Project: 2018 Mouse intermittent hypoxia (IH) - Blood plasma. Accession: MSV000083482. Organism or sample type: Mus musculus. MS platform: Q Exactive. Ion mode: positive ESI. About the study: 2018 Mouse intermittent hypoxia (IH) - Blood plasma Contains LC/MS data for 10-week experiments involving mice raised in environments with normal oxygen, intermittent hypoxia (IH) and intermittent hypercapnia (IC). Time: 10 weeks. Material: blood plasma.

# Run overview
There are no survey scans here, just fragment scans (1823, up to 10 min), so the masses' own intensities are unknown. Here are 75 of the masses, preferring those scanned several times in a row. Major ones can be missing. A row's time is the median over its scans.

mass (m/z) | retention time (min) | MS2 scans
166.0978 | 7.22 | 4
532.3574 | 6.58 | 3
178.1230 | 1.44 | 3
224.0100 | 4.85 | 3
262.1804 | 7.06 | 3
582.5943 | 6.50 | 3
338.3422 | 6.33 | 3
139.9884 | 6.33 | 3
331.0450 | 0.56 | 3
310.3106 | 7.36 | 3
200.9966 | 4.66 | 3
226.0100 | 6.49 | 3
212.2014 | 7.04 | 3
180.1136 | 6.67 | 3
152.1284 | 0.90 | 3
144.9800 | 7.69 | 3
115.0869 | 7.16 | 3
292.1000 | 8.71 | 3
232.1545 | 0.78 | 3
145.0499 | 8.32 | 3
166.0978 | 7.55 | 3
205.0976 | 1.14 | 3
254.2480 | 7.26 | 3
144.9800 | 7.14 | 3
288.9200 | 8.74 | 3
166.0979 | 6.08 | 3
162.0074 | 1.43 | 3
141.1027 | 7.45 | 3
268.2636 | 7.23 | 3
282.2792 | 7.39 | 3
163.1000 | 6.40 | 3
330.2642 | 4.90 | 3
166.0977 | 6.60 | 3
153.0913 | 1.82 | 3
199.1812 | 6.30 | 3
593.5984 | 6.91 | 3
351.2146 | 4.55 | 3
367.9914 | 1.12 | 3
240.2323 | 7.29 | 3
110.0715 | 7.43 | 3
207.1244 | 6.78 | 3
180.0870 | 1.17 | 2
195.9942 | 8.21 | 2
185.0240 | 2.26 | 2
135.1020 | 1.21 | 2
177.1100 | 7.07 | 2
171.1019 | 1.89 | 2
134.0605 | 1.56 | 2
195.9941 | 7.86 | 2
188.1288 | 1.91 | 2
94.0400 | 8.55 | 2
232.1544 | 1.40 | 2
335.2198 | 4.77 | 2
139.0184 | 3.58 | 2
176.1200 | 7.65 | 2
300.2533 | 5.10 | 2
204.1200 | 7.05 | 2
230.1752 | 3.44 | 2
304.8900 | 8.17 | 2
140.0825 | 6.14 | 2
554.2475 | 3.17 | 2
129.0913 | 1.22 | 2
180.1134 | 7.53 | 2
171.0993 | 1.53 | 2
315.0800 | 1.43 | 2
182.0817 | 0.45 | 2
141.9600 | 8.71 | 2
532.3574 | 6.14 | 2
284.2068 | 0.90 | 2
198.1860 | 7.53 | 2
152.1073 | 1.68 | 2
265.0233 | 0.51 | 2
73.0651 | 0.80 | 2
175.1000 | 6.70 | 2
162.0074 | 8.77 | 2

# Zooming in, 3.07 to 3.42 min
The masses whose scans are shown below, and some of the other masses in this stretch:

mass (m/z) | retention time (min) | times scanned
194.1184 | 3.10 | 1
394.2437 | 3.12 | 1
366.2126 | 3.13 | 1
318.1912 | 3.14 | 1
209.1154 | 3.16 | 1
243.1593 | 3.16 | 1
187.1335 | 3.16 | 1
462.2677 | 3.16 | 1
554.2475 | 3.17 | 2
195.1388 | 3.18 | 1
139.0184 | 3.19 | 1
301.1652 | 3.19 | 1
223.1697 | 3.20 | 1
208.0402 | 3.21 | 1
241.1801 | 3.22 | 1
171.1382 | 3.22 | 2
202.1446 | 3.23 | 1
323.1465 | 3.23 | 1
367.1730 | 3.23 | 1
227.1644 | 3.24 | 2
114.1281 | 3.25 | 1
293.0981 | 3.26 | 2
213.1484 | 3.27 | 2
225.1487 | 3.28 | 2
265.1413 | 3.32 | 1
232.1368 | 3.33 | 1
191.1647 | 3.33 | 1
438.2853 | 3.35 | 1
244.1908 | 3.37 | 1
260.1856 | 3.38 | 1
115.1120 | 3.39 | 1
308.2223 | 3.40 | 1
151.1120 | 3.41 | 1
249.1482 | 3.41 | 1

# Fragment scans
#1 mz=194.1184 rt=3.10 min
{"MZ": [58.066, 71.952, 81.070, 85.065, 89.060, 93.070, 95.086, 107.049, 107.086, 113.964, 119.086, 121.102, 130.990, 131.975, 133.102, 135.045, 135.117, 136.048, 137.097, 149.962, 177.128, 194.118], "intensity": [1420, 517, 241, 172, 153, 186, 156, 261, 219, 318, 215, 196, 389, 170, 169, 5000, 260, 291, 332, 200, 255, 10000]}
Ion formula C11H16NO2+; adduct and structure open.
Assigned peaks: 58.066 C3H8N+; 81.070 C6H9+; 107.049 C7H7O+; 107.086 C8H11+; 119.086 C9H11+; 135.045 C8H7O2+; 135.117 C10H15+; 137.097 C9H13O+; 194.118 C11H16NO2+ precursor

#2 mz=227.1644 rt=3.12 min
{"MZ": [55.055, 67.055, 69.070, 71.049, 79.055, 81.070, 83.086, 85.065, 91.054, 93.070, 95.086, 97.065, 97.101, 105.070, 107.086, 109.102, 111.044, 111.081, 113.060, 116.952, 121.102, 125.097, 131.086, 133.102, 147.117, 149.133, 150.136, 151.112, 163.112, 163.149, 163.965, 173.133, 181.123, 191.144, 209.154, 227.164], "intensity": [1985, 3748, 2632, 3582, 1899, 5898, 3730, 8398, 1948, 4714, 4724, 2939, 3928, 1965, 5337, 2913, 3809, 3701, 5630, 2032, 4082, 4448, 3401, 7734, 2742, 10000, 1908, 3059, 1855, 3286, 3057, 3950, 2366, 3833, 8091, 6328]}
Ion formula C13H23O3+; adduct and structure open.
Assigned peaks: 55.055 C4H7+; 67.055 C5H7+; 69.070 C5H9+; 71.049 C4H7O+; 79.055 C6H7+; 81.070 C6H9+; 83.086 C6H11+; 85.065 C5H9O+; 91.054 C7H7+; 93.070 C7H9+; 95.086 C7H11+; 97.065 C6H9O+; 97.101 C7H13+; 105.070 C8H9+; 107.086 C8H11+; 109.102 C8H13+; 111.044 C6H7O2+; 111.081 C7H11O+; 113.060 C6H9O2+; 121.102 C9H13+; 125.097 C8H13O+; 131.086 C10H11+; 133.102 C10H13+; 147.117 C11H15+; 149.133 C11H17+; 151.112 C10H15O+; 163.112 C11H15O+; 163.149 C12H19+; 173.133 C13H17+; 181.123 C11H17O2+; 191.144 C13H19O+; 209.154 C13H21O2+; 227.164 C13H23O3+ precursor

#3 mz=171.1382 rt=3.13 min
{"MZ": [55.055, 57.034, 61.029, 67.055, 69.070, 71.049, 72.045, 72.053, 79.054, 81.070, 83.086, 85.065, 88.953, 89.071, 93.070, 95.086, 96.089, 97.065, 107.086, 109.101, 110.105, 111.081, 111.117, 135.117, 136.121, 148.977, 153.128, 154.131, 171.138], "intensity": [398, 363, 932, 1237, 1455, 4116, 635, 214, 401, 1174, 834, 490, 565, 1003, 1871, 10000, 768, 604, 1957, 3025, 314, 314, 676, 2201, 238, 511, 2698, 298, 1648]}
Ion formula C10H19O2+; adduct and structure open.
Assigned peaks: 61.029 C2H5O2+; 67.055 C5H7+; 69.070 C5H9+; 71.049 C4H7O+; 79.054 C6H7+; 81.070 C6H9+; 83.086 C6H11+; 85.065 C5H9O+; 93.070 C7H9+; 95.086 C7H11+; 97.065 C6H9O+; 107.086 C8H11+; 109.101 C8H13+; 111.117 C8H15+; 135.117 C10H15+; 153.128 C10H17O+; 171.138 C10H19O2+ precursor

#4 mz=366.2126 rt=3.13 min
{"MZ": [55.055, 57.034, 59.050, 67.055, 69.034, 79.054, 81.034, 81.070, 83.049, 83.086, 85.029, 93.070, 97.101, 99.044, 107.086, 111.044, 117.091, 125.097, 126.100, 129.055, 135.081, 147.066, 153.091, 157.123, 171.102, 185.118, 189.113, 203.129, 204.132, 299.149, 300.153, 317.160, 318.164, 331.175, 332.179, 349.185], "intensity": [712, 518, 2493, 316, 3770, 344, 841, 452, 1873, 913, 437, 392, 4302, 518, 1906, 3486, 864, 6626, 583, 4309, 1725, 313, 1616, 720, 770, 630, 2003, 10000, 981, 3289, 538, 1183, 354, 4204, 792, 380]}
Ion C16H32NO8+, likely [M+NH4]+ of C16H28O8; structure open.
Assigned peaks: 55.055 C4H7+; 57.034 C3H5O+; 59.050 C3H7O+; 69.034 C4H5O+; 81.034 C5H5O+; 81.070 C6H9+; 83.049 C5H7O+; 83.086 C6H11+; 85.029 C4H5O2+; 97.101 C7H13+; 99.044 C5H7O2+; 107.086 C8H11+; 111.044 C6H7O2+; 117.091 C6H13O2+; 125.097 C8H13O+; 129.055 C6H9O3+; 135.081 C9H11O+; 153.091 C9H13O2+; 157.123 C9H17O2+; 171.102 C9H15O3+; 185.118 C10H17O3+; 189.113 C9H17O4+; 203.129 C10H19O4+; 299.149 C15H23O6+; 317.160 C15H25O7+; 331.175 C16H27O7+

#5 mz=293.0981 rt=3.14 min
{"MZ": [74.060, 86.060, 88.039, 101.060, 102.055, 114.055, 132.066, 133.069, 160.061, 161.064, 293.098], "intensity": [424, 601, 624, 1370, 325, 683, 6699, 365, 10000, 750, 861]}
C10H16N2O8, seen as [M+H]+. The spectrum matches EDTA, O=C(O)CN(CCN(CC(=O)O)CC(=O)O)CC(=O)O (MSI level 2).
Assigned peaks: 74.060 C3H8NO+; 86.060 C4H8NO+; 88.039 C3H6NO2+; 102.055 C4H8NO2+; 114.055 C5H8NO2+; 132.066 C5H10NO3+; 160.061 C6H10NO4+ (piece *CCN(CC(=O)O)CC(=O)O); 293.098 C10H17N2O8+ precursor

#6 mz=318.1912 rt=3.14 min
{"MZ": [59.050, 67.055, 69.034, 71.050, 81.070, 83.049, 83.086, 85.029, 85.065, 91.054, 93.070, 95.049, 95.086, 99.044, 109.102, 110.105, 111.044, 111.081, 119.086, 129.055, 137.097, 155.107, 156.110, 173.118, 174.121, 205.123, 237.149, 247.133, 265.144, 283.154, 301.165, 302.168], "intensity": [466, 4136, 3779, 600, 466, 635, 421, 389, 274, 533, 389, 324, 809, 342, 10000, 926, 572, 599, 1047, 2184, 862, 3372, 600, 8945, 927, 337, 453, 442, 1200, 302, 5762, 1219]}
Ion C15H28NO6+, likely [M+NH4]+ of C15H24O6; structure open.
Assigned peaks: 59.050 C3H7O+; 67.055 C5H7+; 69.034 C4H5O+; 71.050 C4H7O+; 81.070 C6H9+; 83.049 C5H7O+; 83.086 C6H11+; 91.054 C7H7+; 95.086 C7H11+; 109.102 C8H13+; 111.044 C6H7O2+; 111.081 C7H11O+; 119.086 C9H11+; 129.055 C6H9O3+; 137.097 C9H13O+; 155.107 C9H15O2+; 173.118 C9H17O3+; 237.149 C14H21O3+; 247.133 C15H19O3+; 265.144 C15H21O4+; 301.165 C15H25O6+

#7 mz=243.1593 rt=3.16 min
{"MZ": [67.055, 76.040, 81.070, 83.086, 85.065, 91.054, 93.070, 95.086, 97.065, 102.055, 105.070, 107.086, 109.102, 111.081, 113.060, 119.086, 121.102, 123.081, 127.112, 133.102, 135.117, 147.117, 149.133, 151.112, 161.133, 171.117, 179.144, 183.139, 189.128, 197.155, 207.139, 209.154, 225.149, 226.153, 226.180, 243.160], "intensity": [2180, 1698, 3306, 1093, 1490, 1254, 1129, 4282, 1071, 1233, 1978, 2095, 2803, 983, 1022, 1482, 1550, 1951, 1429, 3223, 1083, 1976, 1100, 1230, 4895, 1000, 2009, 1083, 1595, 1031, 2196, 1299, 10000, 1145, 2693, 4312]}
Ion formula C13H23O4+; adduct and structure open.
Assigned peaks: 67.055 C5H7+; 81.070 C6H9+; 83.086 C6H11+; 85.065 C5H9O+; 91.054 C7H7+; 93.070 C7H9+; 95.086 C7H11+; 97.065 C6H9O+; 105.070 C8H9+; 107.086 C8H11+; 109.102 C8H13+; 111.081 C7H11O+; 113.060 C6H9O2+; 119.086 C9H11+; 121.102 C9H13+; 123.081 C8H11O+; 127.112 C8H15O+; 133.102 C10H13+; 135.117 C10H15+; 147.117 C11H15+; 149.133 C11H17+; 151.112 C10H15O+; 161.133 C12H17+; 171.117 C13H15+; 179.144 C12H19O+; 183.139 C11H19O2+; 189.128 C13H17O+; 197.155 C12H21O2+; 207.139 C13H19O2+; 225.149 C13H21O3+; 243.160 C13H23O4+ precursor

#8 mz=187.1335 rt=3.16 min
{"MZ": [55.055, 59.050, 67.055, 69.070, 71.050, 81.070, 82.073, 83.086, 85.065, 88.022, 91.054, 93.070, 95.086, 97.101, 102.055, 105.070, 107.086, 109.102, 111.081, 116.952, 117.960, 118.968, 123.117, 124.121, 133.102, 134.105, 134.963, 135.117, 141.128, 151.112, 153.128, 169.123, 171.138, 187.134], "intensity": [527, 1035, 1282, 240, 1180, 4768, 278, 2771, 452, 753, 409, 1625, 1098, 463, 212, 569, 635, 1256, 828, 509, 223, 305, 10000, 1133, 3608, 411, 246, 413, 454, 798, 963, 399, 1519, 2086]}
Ion C10H19O3+, likely [M+H]+ of C10H18O3; structure open.
Assigned peaks: 55.055 C4H7+; 59.050 C3H7O+; 67.055 C5H7+; 71.050 C4H7O+; 81.070 C6H9+; 83.086 C6H11+; 85.065 C5H9O+; 91.054 C7H7+; 93.070 C7H9+; 95.086 C7H11+; 97.101 C7H13+; 105.070 C8H9+; 107.086 C8H11+; 109.102 C8H13+; 111.081 C7H11O+; 123.117 C9H15+; 133.102 C10H13+; 141.128 C9H17O+; 151.112 C10H15O+; 187.134 C10H19O3+ precursor

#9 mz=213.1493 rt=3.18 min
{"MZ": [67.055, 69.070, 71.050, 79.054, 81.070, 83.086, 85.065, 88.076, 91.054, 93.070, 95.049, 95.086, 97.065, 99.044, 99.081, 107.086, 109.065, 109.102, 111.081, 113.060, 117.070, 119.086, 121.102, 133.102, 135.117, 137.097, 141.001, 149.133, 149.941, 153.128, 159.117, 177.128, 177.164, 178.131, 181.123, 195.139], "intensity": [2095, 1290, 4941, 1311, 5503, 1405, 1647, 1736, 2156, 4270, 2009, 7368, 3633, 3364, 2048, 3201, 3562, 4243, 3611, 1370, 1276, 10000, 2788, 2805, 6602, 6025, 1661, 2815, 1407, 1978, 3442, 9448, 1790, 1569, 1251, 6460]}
Ion formula C12H21O3+; adduct and structure open.
Assigned peaks: 67.055 C5H7+; 69.070 C5H9+; 71.050 C4H7O+; 79.054 C6H7+; 81.070 C6H9+; 83.086 C6H11+; 85.065 C5H9O+; 91.054 C7H7+; 93.070 C7H9+; 95.049 C6H7O+; 95.086 C7H11+; 97.065 C6H9O+; 99.044 C5H7O2+; 99.081 C6H11O+; 107.086 C8H11+; 109.065 C7H9O+; 109.102 C8H13+; 111.081 C7H11O+; 113.060 C6H9O2+; 117.070 C9H9+; 119.086 C9H11+; 121.102 C9H13+; 133.102 C10H13+; 135.117 C10H15+; 137.097 C9H13O+; 149.133 C11H17+; 153.128 C10H17O+; 159.117 C12H15+; 177.128 C12H17O+; 181.123 C11H17O2+; 195.139 C12H19O2+

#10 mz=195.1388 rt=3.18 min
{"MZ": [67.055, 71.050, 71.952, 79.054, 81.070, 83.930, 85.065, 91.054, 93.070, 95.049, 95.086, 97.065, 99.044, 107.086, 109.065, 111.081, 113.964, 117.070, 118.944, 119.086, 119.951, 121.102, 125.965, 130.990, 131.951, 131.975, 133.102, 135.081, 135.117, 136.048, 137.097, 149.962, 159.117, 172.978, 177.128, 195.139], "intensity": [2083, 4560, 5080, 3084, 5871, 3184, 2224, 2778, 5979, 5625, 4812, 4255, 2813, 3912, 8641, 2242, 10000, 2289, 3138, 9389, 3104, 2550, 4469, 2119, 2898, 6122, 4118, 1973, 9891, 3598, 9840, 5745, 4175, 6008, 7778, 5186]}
Ion formula C12H19O2+; adduct and structure open.
Assigned peaks: 67.055 C5H7+; 71.050 C4H7O+; 79.054 C6H7+; 81.070 C6H9+; 85.065 C5H9O+; 91.054 C7H7+; 93.070 C7H9+; 95.049 C6H7O+; 95.086 C7H11+; 97.065 C6H9O+; 99.044 C5H7O2+; 107.086 C8H11+; 109.065 C7H9O+; 111.081 C7H11O+; 117.070 C9H9+; 119.086 C9H11+; 121.102 C9H13+; 133.102 C10H13+; 135.081 C9H11O+; 135.117 C10H15+; 137.097 C9H13O+; 159.117 C12H15+; 177.128 C12H17O+; 195.139 C12H19O2+ precursor

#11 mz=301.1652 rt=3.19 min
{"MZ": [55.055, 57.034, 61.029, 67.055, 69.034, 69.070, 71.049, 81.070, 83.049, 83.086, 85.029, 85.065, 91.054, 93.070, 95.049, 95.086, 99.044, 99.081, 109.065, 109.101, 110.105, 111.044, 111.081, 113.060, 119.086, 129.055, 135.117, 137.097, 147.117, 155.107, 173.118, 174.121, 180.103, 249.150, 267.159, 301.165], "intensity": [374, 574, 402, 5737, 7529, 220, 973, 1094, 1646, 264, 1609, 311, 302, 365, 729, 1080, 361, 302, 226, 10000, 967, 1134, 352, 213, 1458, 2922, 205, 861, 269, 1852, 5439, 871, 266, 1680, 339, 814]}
Elutes with scan 6, and together they fit one molecule, C15H24O6, as [M+NH4]+ there and [M+H]+ here. The ion is then C15H25O6+.
Assigned peaks: 57.034 C3H5O+; 61.029 C2H5O2+; 67.055 C5H7+; 69.034 C4H5O+; 71.049 C4H7O+; 81.070 C6H9+; 83.049 C5H7O+; 85.029 C4H5O2+; 95.049 C6H7O+; 95.086 C7H11+; 109.101 C8H13+; 111.044 C6H7O2+; 119.086 C9H11+; 129.055 C6H9O3+; 137.097 C9H13O+; 155.107 C9H15O2+; 173.118 C9H17O3+; 301.165 C15H25O6+ precursor

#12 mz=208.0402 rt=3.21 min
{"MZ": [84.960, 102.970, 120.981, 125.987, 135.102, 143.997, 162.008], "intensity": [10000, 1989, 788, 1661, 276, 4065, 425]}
Likely calcium adduct ion: CaC7H10N3O2+.

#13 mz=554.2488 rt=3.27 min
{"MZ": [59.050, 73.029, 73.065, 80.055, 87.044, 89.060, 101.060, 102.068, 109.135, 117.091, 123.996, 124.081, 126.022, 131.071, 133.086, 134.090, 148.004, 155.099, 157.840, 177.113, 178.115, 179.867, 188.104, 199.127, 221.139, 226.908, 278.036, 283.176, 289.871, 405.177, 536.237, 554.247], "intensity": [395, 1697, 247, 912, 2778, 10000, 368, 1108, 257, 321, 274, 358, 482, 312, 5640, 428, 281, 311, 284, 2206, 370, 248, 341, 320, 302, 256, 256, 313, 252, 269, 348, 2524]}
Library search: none. No formula scored well. Fragments with one fitting formula: 133.086 C6H13O3+, 89.060 C4H9O2+, 87.044 C4H7O2+, 73.029 C3H5O2+. Commonly read as 133.086 (polyethylene glycol unit), 89.060 (polyethylene glycol unit), though other structures fit.

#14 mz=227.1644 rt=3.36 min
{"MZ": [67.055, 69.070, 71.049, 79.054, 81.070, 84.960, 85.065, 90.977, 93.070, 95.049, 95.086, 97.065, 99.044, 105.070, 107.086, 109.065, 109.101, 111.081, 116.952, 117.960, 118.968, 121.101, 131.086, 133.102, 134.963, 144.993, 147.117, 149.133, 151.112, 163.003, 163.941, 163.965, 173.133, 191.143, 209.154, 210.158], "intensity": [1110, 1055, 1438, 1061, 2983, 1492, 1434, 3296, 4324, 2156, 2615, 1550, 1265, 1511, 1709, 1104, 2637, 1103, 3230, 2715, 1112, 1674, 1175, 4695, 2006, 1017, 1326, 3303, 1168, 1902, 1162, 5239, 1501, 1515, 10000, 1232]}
Ion formula C13H23O3+; adduct and structure open.
Assigned peaks: 67.055 C5H7+; 69.070 C5H9+; 71.049 C4H7O+; 79.054 C6H7+; 81.070 C6H9+; 85.065 C5H9O+; 93.070 C7H9+; 95.049 C6H7O+; 95.086 C7H11+; 97.065 C6H9O+; 99.044 C5H7O2+; 105.070 C8H9+; 107.086 C8H11+; 109.065 C7H9O+; 109.101 C8H13+; 111.081 C7H11O+; 121.101 C9H13+; 131.086 C10H11+; 133.102 C10H13+; 147.117 C11H15+; 149.133 C11H17+; 151.112 C10H15O+; 173.133 C13H17+; 191.143 C13H19O+; 209.154 C13H21O2+

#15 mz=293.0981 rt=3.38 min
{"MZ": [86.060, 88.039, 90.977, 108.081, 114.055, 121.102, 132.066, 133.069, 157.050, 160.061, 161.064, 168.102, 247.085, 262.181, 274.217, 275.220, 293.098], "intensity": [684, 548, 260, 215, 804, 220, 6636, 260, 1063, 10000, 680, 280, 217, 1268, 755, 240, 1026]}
C10H16N2O8, seen as [M+H]+. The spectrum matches EDTA, O=C(O)CN(CCN(CC(=O)O)CC(=O)O)CC(=O)O (MSI level 2). Class: Carboxylic acids and derivatives.
Assigned peaks: 86.060 C4H8NO+; 88.039 C3H6NO2+; 114.055 C5H8NO2+; 132.066 C5H10NO3+; 160.061 C6H10NO4+ (piece *CCN(CC(=O)O)CC(=O)O); 293.098 C10H17N2O8+ precursor

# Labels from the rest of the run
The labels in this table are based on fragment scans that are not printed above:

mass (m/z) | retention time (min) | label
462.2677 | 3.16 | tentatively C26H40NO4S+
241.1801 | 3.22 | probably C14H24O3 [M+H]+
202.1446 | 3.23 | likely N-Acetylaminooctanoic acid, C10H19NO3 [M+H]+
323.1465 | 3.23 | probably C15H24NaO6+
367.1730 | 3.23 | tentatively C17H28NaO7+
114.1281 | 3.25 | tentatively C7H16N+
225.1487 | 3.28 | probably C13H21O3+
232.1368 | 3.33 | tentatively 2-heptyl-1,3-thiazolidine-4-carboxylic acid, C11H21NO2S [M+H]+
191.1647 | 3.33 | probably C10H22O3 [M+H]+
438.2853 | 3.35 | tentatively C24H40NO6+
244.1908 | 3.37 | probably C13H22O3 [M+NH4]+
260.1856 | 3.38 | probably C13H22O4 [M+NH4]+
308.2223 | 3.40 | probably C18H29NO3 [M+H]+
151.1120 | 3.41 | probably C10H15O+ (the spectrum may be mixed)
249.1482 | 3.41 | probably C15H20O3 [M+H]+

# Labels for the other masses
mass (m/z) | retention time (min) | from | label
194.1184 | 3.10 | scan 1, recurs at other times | C11H16NO2+ (perhaps background, or a peak's tail)
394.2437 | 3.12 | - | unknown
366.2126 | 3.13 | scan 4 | probably C16H28O8 [M+NH4]+
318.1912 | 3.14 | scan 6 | probably C15H24O6 [M+NH4]+
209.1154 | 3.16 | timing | probably [M+Na]+ of the molecule that gives 187.1335 (C10H18O3)
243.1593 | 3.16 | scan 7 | C13H23O4+
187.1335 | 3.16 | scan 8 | probably C10H18O3 [M+H]+
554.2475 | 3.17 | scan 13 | unknown
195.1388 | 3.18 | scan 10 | C12H19O2+
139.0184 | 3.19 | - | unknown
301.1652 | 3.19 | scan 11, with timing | probably [M+H]+ of the molecule that gives 318.1912 (C15H24O6)
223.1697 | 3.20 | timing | probably [M+H-H2O]+ of the molecule that gives 241.1801 (C14H24O3)
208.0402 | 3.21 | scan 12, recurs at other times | probably a calcium adduct ion (perhaps background, or a peak's tail)
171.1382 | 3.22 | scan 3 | C10H19O2+
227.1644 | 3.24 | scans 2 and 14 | C13H23O3+
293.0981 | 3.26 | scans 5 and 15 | putatively EDTA, C10H16N2O8 [M+H]+, usually a lab contaminant
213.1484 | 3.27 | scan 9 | C12H21O3+
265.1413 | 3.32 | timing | probably [M+Na]+ of the molecule that gives 260.1856 (C13H22O4)
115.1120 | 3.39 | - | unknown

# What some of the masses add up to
- At 3.14 min, 2 masses probably come from one molecule, C15H24O6: 318.1912 [M+NH4]+ and 301.1652 [M+H]+.
- At 3.16 min, 2 masses probably come from one molecule, C10H18O3: 187.1335 [M+H]+ and 209.1154 [M+Na]+.
- At 3.22 min, 2 masses probably come from one molecule, C14H24O3: 241.1801 [M+H]+ and 223.1697 [M+H-H2O]+.
- At 3.38 min, 2 masses probably come from one molecule, C13H22O4: 260.1856 [M+NH4]+ and 265.1413 [M+Na]+.